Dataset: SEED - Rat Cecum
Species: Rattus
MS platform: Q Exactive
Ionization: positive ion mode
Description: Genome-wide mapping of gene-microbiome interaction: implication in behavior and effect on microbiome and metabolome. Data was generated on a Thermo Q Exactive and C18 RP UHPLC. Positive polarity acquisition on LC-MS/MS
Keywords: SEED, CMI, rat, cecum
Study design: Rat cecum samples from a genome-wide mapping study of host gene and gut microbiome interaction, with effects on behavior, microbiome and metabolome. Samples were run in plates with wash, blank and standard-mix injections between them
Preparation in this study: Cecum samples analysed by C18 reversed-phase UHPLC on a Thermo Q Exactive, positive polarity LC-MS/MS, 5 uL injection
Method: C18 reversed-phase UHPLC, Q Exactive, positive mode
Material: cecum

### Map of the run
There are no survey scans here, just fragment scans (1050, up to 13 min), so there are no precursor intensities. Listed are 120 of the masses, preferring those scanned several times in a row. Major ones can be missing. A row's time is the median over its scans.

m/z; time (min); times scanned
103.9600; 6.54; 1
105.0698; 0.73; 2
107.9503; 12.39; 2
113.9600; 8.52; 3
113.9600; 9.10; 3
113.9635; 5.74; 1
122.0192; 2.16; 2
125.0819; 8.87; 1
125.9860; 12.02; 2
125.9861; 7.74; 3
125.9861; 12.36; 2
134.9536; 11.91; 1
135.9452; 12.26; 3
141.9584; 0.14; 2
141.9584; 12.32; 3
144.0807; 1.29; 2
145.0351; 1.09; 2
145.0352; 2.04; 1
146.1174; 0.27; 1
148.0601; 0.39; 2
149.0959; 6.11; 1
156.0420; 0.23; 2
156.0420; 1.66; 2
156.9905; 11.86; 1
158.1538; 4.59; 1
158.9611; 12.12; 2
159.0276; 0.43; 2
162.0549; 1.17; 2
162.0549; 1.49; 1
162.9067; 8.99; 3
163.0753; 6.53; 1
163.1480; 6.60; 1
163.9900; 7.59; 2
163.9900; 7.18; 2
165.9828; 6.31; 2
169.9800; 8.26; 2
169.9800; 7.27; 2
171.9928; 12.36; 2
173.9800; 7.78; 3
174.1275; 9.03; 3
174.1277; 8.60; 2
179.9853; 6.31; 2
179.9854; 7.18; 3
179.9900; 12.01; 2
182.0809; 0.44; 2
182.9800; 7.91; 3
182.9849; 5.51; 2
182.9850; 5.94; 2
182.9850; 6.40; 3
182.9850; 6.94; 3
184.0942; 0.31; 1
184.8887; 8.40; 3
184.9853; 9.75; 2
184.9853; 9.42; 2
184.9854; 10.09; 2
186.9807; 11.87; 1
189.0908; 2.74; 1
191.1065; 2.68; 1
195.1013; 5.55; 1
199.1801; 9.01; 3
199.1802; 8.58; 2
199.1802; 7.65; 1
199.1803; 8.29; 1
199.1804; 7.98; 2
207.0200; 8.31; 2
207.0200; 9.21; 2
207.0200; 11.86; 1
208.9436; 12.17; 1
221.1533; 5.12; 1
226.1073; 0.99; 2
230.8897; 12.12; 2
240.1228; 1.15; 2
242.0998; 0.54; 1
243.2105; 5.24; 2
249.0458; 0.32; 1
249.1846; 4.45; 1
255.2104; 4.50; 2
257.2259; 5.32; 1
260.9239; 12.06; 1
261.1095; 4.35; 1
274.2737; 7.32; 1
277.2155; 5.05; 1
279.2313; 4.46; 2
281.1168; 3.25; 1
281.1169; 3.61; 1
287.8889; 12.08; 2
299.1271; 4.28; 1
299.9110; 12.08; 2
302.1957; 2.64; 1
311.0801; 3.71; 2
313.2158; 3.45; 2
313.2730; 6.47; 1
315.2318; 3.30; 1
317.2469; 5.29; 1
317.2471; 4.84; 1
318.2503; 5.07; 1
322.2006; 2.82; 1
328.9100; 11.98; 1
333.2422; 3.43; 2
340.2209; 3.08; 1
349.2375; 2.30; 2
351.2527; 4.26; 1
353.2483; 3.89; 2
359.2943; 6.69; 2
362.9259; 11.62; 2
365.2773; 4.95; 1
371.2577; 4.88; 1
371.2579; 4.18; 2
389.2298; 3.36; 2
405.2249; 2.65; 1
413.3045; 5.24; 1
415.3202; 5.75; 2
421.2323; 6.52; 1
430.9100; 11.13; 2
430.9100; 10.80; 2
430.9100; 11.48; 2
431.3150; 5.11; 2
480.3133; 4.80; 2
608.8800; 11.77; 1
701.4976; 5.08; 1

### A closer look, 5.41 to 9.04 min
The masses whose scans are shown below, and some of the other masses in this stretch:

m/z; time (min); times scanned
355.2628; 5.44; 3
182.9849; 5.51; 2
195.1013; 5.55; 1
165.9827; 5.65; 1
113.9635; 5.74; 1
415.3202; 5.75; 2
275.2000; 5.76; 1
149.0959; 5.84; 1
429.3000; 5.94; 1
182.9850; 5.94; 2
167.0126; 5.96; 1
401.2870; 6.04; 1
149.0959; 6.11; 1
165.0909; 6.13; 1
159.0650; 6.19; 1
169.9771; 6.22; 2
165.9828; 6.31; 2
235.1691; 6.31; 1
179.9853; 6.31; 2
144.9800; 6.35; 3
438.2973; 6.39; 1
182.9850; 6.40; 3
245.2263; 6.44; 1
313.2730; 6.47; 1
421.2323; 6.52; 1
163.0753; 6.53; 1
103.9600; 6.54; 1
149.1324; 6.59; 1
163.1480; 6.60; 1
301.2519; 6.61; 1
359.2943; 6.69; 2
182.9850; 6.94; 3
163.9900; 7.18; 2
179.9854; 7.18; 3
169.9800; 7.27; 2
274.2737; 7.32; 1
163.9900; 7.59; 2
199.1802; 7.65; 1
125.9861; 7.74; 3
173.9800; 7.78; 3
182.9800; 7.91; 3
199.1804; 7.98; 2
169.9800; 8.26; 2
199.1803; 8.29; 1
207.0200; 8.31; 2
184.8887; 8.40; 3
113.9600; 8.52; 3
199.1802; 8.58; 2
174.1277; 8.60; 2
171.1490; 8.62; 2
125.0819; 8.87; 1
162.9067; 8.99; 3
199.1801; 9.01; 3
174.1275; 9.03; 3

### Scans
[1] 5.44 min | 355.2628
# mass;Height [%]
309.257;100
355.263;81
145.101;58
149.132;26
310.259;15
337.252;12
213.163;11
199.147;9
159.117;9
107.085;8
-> Peaks explained: 309.257 C23H33+, 145.101 C11H13+. Ion formula C24H35O2+; adduct and structure open. Likely class: Steroids and steroid derivatives.

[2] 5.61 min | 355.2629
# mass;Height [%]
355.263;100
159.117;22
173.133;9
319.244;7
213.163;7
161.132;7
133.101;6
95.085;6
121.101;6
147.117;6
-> Fragment formulas: 213.163 C16H21+, 173.133 C13H17+, 161.132 C12H17+, 159.117 C12H15+, 133.101 C10H13+, 95.085 C7H11+. Ion formula C24H35O2+; adduct and structure open. Likely class: Steroids and steroid derivatives.

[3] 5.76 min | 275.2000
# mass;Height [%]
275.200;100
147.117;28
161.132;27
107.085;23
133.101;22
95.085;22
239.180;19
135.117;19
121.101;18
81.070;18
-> Assigned ions: 161.132 C12H17+, 147.117 C11H15+, 107.085 C8H11+. Ion formula C18H27O2+; adduct and structure open.

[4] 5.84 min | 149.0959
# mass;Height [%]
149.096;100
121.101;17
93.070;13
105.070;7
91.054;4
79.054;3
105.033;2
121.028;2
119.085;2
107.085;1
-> Ion formula C10H13O+; adduct and structure open.

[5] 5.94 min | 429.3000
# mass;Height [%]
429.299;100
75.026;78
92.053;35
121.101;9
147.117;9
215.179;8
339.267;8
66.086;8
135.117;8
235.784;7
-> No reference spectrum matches. No confident formula. Low-mass fragments fit 147.117 C11H15+, 135.117 C10H15+, 121.101 C9H13+.

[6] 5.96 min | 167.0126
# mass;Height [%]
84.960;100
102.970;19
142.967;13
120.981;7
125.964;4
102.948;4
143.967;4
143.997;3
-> Likely inorganic or metal-containing ion.

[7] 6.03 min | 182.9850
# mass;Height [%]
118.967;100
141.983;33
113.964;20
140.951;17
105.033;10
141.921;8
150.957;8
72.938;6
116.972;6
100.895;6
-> Likely inorganic or metal-containing ion.

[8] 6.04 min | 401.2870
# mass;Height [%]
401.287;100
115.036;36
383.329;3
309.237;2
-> C20H42NaO6+; most likely C20H42O6 as [M+Na]+. No structure assigned.

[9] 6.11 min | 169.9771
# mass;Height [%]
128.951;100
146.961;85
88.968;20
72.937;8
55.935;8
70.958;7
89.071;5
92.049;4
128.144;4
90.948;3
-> Likely inorganic or metal-containing ion.

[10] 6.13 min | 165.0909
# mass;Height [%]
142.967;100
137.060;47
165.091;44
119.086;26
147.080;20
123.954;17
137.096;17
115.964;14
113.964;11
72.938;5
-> Peaks explained: 147.080 C10H11O+, 137.096 C9H13O+, 137.060 C8H9O2+, 119.086 C9H11+. C10H13O2+; most likely C10H12O2 as [M+H]+. No structure assigned.

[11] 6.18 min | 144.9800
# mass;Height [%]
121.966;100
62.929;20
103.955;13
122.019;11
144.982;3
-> Likely inorganic or metal-containing ion.

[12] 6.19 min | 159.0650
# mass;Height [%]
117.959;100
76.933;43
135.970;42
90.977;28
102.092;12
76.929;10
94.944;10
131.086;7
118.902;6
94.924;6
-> Likely inorganic or metal-containing ion.

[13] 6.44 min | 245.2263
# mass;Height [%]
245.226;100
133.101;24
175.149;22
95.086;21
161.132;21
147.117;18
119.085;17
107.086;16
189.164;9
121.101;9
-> Assigned product ions: 175.149 C13H19+, 133.101 C10H13+. Ion formula C18H29+; adduct and structure open.

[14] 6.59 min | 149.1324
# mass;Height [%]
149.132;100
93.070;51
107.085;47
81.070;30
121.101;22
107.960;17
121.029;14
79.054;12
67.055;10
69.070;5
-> Ion formula C11H17+; adduct and structure open.

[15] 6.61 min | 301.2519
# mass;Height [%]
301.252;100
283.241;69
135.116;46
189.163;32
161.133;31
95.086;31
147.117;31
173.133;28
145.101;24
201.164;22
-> Peaks explained: 283.241 C21H31+, 189.163 C14H21+, 161.133 C12H17+, 147.117 C11H15+, 135.116 C10H15+, 95.086 C7H11+. Ion formula C21H33O+; adduct and structure open. Likely class: Steroids and steroid derivatives.

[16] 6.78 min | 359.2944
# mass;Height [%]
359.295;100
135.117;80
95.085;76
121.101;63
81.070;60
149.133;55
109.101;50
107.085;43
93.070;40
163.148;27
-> Fragment formulas: 149.133 C11H17+, 135.117 C10H15+, 121.101 C9H13+, 109.101 C8H13+, 95.085 C7H11+, 81.070 C6H9+. C24H40O3, seen as [M+H-H2O]+. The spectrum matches Lithocholic acid, CC(CCC(=O)O)C1CCC2C3CCC4CC(O)CCC4(C)C3CCC12C (MSI level 2). (Lipids and lipid-like molecules > Steroids and steroid derivatives)

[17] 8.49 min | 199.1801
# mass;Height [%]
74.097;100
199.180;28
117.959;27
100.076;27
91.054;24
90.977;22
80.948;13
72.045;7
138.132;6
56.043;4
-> Fragments: 100.076 C5H10NO+, 91.054 C7H7+, 74.097 C4H12N+, 72.045 C3H6NO+. C11H23N2O+; most likely C11H22N2O as [M+H]+. No structure assigned. Likely class: Organic carbonic acids and derivatives.
Possible structures for C11H22N2O [M+H]+ (probability):
  0.27 3-cyclohexyl-1,1-diethylurea, CCN(CC)C(=O)NC1CCCCC1
  0.73 other

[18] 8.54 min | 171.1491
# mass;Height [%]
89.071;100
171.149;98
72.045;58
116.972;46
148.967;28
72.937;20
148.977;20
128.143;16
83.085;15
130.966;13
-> Fragments: 128.143 C8H18N+, 89.071 C3H9N2O+, 83.085 C6H11+, 72.045 C3H6NO+. C9H19N2O+; most likely C9H18N2O as [M+H]+. No structure assigned.
Possible structures for C9H18N2O [M+H]+ (probability):
  0.31 3-Cyclohexyl-1,1-dimethylurea, CN(C)C(=O)NC1CCCCC1
  0.69 other

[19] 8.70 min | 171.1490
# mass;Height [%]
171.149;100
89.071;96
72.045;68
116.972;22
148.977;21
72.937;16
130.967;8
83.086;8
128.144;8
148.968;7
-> Peaks explained: 89.071 C3H9N2O+, 72.045 C3H6NO+. C9H19N2O+; most likely C9H18N2O as [M+H]+. No structure assigned.
Possible structures for C9H18N2O [M+H]+ (probability):
  0.31 3-Cyclohexyl-1,1-dimethylurea, CN(C)C(=O)NC1CCCCC1
  0.69 other

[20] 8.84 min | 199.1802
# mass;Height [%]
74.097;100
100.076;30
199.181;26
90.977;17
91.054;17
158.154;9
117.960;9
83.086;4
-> Peaks explained: 158.154 C9H20NO+, 100.076 C5H10NO+, 91.054 C7H7+, 74.097 C4H12N+. Ion formula probably C11H23N2O+.
Possible structures for C11H22N2O [M+H]+ (probability):
  0.49 3-cyclohexyl-1,1-diethylurea, CCN(CC)C(=O)NC1CCCCC1
  0.51 other

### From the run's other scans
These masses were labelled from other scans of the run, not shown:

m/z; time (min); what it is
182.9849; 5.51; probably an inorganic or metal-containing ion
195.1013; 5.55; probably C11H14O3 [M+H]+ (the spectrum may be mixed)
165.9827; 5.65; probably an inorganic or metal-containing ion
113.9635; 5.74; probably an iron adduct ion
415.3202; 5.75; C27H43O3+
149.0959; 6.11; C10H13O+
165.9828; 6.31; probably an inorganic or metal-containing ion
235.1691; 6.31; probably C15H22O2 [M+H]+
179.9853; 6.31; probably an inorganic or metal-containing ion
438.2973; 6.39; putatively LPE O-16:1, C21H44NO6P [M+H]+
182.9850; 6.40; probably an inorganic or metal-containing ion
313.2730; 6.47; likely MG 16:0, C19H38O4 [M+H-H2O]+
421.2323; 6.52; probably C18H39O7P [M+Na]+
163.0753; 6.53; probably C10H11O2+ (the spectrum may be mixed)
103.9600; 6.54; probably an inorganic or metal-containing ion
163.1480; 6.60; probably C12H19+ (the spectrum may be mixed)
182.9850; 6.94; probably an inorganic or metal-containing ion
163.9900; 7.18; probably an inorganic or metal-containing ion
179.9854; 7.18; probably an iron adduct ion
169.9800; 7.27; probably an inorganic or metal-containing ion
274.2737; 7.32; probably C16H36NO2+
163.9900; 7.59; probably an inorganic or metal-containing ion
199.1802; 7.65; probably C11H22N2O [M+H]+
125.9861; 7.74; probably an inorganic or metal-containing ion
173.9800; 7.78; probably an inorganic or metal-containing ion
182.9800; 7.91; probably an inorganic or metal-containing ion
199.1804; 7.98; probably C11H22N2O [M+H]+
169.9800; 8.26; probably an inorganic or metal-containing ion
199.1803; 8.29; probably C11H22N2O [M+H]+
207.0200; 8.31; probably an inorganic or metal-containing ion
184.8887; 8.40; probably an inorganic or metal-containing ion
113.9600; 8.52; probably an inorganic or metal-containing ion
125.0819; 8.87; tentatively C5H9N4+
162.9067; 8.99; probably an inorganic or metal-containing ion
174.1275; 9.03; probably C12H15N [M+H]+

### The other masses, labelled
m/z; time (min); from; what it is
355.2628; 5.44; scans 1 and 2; C24H35O2+
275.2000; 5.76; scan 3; C18H27O2+
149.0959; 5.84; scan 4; C10H13O+
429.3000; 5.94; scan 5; unknown
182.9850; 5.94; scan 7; probably an inorganic or metal-containing ion
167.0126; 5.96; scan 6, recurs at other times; probably an inorganic or metal-containing ion (perhaps background, or a peak's tail)
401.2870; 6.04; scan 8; probably C20H42O6 [M+Na]+
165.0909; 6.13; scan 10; probably C10H12O2 [M+H]+
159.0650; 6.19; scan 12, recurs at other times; probably an inorganic or metal-containing ion (perhaps background, or a peak's tail)
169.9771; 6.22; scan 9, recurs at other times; probably an inorganic or metal-containing ion (perhaps background, or a peak's tail)
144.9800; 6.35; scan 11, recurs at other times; probably an inorganic or metal-containing ion (perhaps background, or a peak's tail)
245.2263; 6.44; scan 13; C18H29+
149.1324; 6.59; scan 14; C11H17+
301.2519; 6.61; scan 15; C21H33O+
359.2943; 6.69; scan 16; putatively Lithocholic acid, C24H40O3 [M+H-H2O]+
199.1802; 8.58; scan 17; probably C11H22N2O [M+H]+
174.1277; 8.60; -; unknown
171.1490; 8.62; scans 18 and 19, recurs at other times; probably C9H18N2O [M+H]+ (perhaps background, or a peak's tail)
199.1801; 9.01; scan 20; tentatively C11H23N2O+